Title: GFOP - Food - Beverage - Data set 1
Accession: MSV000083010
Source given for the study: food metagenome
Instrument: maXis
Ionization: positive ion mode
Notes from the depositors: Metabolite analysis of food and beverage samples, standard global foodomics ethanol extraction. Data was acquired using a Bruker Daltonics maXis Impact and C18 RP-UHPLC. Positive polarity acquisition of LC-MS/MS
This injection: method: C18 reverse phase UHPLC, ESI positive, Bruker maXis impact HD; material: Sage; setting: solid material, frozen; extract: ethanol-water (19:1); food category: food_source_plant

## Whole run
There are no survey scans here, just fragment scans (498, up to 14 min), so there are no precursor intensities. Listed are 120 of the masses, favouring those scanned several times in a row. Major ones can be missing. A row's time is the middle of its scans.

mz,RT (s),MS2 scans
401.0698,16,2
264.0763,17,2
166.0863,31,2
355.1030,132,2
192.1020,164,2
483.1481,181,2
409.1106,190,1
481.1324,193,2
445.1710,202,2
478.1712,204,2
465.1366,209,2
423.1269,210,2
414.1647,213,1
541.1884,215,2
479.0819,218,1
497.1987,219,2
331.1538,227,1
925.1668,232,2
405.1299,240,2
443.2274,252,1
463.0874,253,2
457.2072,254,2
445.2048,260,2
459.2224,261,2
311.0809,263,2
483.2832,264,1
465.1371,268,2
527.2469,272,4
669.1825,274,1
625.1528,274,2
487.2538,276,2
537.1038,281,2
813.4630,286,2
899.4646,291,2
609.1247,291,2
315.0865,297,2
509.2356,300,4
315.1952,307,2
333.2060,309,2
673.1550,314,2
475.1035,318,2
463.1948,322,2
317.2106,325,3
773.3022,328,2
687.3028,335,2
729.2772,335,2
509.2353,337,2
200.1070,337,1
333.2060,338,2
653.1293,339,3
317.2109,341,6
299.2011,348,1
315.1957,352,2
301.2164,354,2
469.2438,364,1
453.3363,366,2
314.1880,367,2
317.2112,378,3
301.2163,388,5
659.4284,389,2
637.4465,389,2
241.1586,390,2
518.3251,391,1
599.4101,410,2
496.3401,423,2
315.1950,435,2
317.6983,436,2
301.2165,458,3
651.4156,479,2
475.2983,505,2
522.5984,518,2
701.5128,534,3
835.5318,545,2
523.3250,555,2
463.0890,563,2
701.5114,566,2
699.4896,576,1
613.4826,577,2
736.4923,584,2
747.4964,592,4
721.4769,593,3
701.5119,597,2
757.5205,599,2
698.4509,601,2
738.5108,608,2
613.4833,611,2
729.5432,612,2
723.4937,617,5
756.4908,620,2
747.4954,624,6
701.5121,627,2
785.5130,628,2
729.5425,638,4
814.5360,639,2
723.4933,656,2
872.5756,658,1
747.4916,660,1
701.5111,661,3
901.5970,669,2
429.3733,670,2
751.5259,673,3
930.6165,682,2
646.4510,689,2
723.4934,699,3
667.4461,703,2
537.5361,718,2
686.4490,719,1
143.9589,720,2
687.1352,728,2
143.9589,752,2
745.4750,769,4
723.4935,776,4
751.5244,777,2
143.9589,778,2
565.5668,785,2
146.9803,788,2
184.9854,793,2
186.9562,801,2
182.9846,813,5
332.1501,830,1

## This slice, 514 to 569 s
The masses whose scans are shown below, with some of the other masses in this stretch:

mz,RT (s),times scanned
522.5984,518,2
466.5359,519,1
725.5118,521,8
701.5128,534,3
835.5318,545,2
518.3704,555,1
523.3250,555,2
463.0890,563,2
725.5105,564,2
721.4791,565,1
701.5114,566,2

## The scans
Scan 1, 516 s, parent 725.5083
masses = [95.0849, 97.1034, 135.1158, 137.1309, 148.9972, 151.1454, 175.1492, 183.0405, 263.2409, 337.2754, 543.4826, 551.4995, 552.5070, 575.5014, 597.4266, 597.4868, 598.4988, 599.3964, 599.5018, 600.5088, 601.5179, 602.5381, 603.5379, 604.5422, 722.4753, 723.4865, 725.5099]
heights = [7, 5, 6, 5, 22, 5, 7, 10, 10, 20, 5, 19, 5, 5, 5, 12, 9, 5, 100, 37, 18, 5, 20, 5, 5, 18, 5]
Likely formula C41H73O8P ([M+H]+, ion C41H74O8P+). A better scan would help confirm this.
Peak assignments:
  m/z 95.0849 C7H11+
  m/z 575.5014 C37H67O4+
  m/z 597.4266 C34H62O6P+
  m/z 599.5018 C39H67O4+
  m/z 600.5088 C39H68O4+•
  m/z 601.5179 C39H69O4+
  m/z 725.5099 precursor

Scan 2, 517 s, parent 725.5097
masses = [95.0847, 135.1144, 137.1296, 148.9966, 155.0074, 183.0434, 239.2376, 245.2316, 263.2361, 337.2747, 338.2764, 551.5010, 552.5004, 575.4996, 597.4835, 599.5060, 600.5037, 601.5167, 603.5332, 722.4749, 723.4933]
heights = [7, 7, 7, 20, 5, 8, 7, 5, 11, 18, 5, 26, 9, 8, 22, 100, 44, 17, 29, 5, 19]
Composition C41H74O8P+; not identified further.

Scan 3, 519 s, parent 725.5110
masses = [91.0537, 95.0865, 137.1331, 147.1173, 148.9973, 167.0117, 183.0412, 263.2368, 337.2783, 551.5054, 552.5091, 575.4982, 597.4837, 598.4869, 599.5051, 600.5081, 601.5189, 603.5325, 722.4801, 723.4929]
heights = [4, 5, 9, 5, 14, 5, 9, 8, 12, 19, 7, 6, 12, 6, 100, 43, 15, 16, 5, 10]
Likely formula C41H73O8P ([M+H]+, ion C41H74O8P+).
Peak assignments:
  m/z 91.0537 C7H7+
  m/z 95.0865 C7H11+
  m/z 137.1331 C10H17+
  m/z 147.1173 C11H15+
  m/z 183.0412 C5H12O5P+
  m/z 263.2368 C18H31O+
  m/z 551.5054 C35H67O4+
  m/z 599.5051 C39H67O4+
  m/z 601.5189 C39H69O4+
  m/z 603.5325 C39H71O4+

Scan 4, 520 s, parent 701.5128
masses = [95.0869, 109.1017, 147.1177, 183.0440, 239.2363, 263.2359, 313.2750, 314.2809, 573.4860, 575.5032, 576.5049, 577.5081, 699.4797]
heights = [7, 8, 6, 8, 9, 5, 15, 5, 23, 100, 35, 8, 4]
Tentatively 1-palmitoyl-2-linoleoyl-glycero-3-phosphoethanol, CCCCCC=CCC=CCCCCCCCC(=O)OC(COC(=O)CCCCCCCCCCCCCCC)COP(=O)(O)OCC or a related isomer (C39H73O8P, [M+H]+). Class: Glycerophospholipids.
Peak assignments:
  m/z 109.1017 C8H13+
  m/z 147.1177 C11H15+
  m/z 183.0440 C12H7O2+
  m/z 239.2363 C16H31O+
  m/z 263.2359 C18H31O+
  m/z 313.2750 C19H37O3+
  m/z 573.4860 C37H65O4+
  m/z 575.5032 C37H67O4+

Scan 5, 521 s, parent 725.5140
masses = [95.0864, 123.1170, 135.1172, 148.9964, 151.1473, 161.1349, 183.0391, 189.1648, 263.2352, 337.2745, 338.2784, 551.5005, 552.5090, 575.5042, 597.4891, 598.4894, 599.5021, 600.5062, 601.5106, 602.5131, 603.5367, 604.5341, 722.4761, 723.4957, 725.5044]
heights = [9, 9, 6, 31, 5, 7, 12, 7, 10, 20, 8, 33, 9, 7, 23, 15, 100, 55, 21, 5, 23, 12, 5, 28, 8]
Likely formula C41H73O8P ([M+H]+, ion C41H74O8P+).
Peak assignments:
  m/z 95.0864 C7H11+
  m/z 123.1170 C9H15+
  m/z 135.1172 C10H15+
  m/z 151.1473 C11H19+
  m/z 337.2745 C21H37O3+
  m/z 575.5042 C37H67O4+
  m/z 597.4891 C39H65O4+
  m/z 599.5021 C39H67O4+
  m/z 603.5367 C39H71O4+
  m/z 725.5044 precursor

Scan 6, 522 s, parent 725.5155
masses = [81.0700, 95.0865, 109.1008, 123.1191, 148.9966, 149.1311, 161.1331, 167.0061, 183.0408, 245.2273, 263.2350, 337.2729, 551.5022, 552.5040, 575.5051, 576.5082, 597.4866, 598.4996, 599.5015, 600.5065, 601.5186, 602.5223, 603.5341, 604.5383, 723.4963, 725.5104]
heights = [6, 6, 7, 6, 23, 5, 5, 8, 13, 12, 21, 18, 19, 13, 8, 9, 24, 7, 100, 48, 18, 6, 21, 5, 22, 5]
Likely formula C41H73O8P ([M+H]+, ion C41H74O8P+).
Peak assignments:
  m/z 81.0700 C6H9+
  m/z 95.0865 C7H11+
  m/z 109.1008 C8H13+
  m/z 161.1331 C12H17+
  m/z 183.0408 C5H12O5P+
  m/z 245.2273 C18H29+
  m/z 337.2729 C21H37O3+
  m/z 551.5022 C35H67O4+
  m/z 575.5051 C37H67O4+
  m/z 599.5015 C39H67O4+
  m/z 601.5186 C39H69O4+
  m/z 603.5341 C39H71O4+
  m/z 725.5104 precursor

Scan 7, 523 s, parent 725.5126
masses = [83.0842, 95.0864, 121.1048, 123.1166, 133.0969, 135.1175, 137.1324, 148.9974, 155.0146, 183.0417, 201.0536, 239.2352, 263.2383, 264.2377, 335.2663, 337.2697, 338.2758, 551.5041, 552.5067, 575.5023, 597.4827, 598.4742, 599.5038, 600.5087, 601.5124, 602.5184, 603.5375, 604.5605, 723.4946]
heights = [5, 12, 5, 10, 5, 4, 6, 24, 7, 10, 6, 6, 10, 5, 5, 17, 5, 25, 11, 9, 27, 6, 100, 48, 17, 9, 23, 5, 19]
Likely formula C41H73O8P ([M+H]+, ion C41H74O8P+).
Peak assignments:
  m/z 95.0864 C7H11+
  m/z 123.1166 C9H15+
  m/z 135.1175 C10H15+
  m/z 137.1324 C10H17+
  m/z 183.0417 C5H12O5P+
  m/z 201.0536 C12H9O3+
  m/z 551.5041 C35H67O4+
  m/z 575.5023 C37H67O4+
  m/z 599.5038 C39H67O4+

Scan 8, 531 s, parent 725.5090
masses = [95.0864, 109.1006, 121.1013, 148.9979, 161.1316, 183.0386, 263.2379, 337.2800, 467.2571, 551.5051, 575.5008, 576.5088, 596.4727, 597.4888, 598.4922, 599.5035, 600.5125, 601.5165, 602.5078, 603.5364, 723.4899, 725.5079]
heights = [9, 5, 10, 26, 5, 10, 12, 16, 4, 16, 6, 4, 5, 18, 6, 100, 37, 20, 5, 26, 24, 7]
Likely formula C41H73O8P ([M+H]+, ion C41H74O8P+). Class: Glycerophospholipids.
Peak assignments:
  m/z 95.0864 C7H11+
  m/z 109.1006 C8H13+
  m/z 121.1013 C9H13+
  m/z 161.1316 C12H17+
  m/z 263.2379 C18H31O+
  m/z 467.2571 C25H40O6P+
  m/z 551.5051 C35H67O4+
  m/z 597.4888 C39H65O4+
  m/z 599.5035 C39H67O4+
  m/z 600.5125 C39H68O4+•
  m/z 601.5165 C39H69O4+
  m/z 603.5364 C39H71O4+
  m/z 725.5079 precursor

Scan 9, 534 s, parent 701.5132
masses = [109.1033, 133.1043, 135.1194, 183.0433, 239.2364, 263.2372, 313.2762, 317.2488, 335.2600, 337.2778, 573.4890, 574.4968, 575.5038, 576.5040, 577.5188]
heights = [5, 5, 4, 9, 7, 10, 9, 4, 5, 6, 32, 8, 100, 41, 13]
Tentatively 1-palmitoyl-2-linoleoyl-glycero-3-phosphoethanol, CCCCCC=CCC=CCCCCCCCC(=O)OC(COC(=O)CCCCCCCCCCCCCCC)COP(=O)(O)OCC or a related isomer (C39H73O8P, [M+H]+). Class: Glycerophospholipids.
Peak assignments:
  m/z 183.0433 C12H7O2+
  m/z 239.2364 C16H31O+
  m/z 263.2372 C18H31O+
  m/z 573.4890 C37H65O4+
  m/z 575.5038 C37H67O4+
  m/z 577.5188 C37H69O4+

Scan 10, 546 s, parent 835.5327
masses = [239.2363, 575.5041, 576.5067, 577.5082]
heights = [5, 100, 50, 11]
Tentatively the lipid PI 34:2 (C43H79O13P, [M+H]+).
Peak assignments:
  m/z 239.2363 C16H31O+
  m/z 575.5041 C37H67O4+

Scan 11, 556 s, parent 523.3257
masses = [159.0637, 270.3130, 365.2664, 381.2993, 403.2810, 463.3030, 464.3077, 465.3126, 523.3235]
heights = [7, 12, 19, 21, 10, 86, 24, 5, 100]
Tentatively 2,3-diacetyloxypropyl 12-acetyloxyoctadecanoate, CCCCCCC(CCCCCCCCCCC(=O)OCC(COC(C)=O)OC(C)=O)OC(C)=O or a related isomer (C27H48O8, [M+Na]+).
Peak assignments:
  m/z 159.0637 C5H12NaO4+
  m/z 365.2664 C20H38NaO4+
  m/z 381.2993 C23H41O4+
  m/z 403.2810 C23H40NaO4+
  m/z 463.3030 C25H44NaO6+ (C2H4O2 lost)
  m/z 523.3235 precursor
Ranked candidates for C27H48O8 [M+Na]+:
  2,3-diacetyloxypropyl 12-acetyloxyoctadecanoate, CCCCCCC(CCCCCCCCCCC(=O)OCC(COC(C)=O)OC(C)=O)OC(C)=O (37%)
  1,3-diacetyloxypropan-2-yl 12-acetyloxyoctadecanoate, CCCCCCC(CCCCCCCCCCC(=O)OC(COC(C)=O)COC(C)=O)OC(C)=O (7%)
  CCCCCCCC(CCCCCCCCCC(=O)OCC(COC(C)=O)OC(C)=O)OC(C)=O (6%)
  2,3-diacetyloxypropyl 3-acetyloxyoctadecanoate, CCCCCCCCCCCCCCCC(CC(=O)OCC(COC(C)=O)OC(C)=O)OC(C)=O (3%)
  none of these (47%)

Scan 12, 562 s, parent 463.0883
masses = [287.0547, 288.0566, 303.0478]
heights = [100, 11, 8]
Composition C21H19O12+; not identified further. Class: Flavonoids.
Peak assignments:
  m/z 287.0547 C15H11O6+
Ranked candidates:
  O=C(O)C1OC(Oc2cc3c(O)cc(O)cc3[o+]c2-c2ccc(O)c(O)c2)C(O)C(O)C1O as [M]+ (5%)
  O=C(O)C1OC(Oc2cc(O)c3cc(O)c(-c4ccc(O)c(O)c4)[o+]c3c2)C(O)C(O)C1O as [M]+ (5%)
  Luteolin 7-glucuronide, O=C(O)C1OC(Oc2cc(O)c3c(=O)cc(-c4ccc(O)c(O)c4)oc3c2)C(O)C(O)C1O as [M+H]+ (4%)
  none of these (86%)

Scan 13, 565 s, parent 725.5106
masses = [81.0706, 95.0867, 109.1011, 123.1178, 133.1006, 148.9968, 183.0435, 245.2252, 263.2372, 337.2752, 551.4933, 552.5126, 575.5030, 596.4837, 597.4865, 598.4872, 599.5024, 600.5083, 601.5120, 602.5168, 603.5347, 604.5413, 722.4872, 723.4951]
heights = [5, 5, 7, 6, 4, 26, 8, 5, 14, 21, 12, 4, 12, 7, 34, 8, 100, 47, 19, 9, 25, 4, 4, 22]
Likely formula C41H73O8P ([M+H]+, ion C41H74O8P+). Class: Glycerophospholipids.
Peak assignments:
  m/z 81.0706 C6H9+
  m/z 109.1011 C8H13+
  m/z 123.1178 C9H15+
  m/z 133.1006 C10H13+
  m/z 183.0435 C12H7O2+
  m/z 263.2372 C18H31O+
  m/z 575.5030 C37H67O4+
  m/z 599.5024 C39H67O4+
  m/z 603.5347 C39H71O4+

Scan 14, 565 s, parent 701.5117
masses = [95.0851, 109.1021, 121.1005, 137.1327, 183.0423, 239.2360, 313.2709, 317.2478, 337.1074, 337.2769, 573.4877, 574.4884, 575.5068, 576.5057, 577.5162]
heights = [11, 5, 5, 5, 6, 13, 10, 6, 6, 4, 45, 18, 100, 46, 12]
Composition C39H74O8P+; not identified further.

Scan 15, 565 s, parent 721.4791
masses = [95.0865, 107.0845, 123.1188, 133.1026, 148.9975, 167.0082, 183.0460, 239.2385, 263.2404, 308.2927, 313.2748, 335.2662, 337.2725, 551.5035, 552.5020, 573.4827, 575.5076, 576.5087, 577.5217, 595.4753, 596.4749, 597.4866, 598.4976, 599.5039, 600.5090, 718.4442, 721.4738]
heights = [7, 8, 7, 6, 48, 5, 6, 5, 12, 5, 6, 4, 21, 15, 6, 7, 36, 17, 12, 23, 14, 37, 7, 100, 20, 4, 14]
Composition C39H71NaO8P+; not identified further.

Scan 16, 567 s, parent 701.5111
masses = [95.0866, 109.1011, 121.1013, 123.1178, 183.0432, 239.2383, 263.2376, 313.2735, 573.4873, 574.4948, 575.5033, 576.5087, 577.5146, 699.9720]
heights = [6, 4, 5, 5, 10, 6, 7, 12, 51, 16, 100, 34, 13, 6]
Tentatively 1-palmitoyl-2-linoleoyl-glycero-3-phosphoethanol, CCCCCC=CCC=CCCCCCCCC(=O)OC(COC(=O)CCCCCCCCCCCCCCC)COP(=O)(O)OCC or a related isomer (C39H73O8P, [M+H]+). Class: Glycerophospholipids.
Peak assignments:
  m/z 109.1011 C8H13+
  m/z 121.1013 C9H13+
  m/z 183.0432 C12H7O2+
  m/z 263.2376 C18H31O+
  m/z 313.2735 C19H37O3+
  m/z 573.4873 C37H65O4+
  m/z 574.4948 C37H66O4+•
  m/z 575.5033 C37H67O4+

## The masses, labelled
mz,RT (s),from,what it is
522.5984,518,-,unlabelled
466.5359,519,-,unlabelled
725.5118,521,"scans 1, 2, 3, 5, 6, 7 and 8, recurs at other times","probably C41H73O8P [M+H]+ (perhaps background, or a peak's tail)"
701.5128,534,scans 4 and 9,"tentatively 1-palmitoyl-2-linoleoyl-glycero-3-phosphoethanol or an isomer, C39H73O8P [M+H]+"
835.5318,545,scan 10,"tentatively PI 34:2, C43H79O13P [M+H]+"
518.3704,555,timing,probably [M+NH4]+ of the molecule that gives 523.3250 (C27H48O8)
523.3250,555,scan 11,"tentatively 2,3-diacetyloxypropyl 12-acetyloxyoctadecanoate or an isomer, C27H48O8 [M+Na]+"
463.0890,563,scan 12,C21H19O12+
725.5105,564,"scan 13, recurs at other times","probably C41H73O8P [M+H]+ (perhaps background, or a peak's tail)"
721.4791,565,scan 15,probably C39H71NaO8P+
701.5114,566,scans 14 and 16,"tentatively 1-palmitoyl-2-linoleoyl-glycero-3-phosphoethanol or an isomer, C39H73O8P [M+H]+"

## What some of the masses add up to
- At 555 s, 2 masses probably come from one molecule, tentatively 2,3-diacetyloxypropyl 12-acetyloxyoctadecanoate or an isomer (C27H48O8): 523.3250 [M+Na]+ and 518.3704 [M+NH4]+.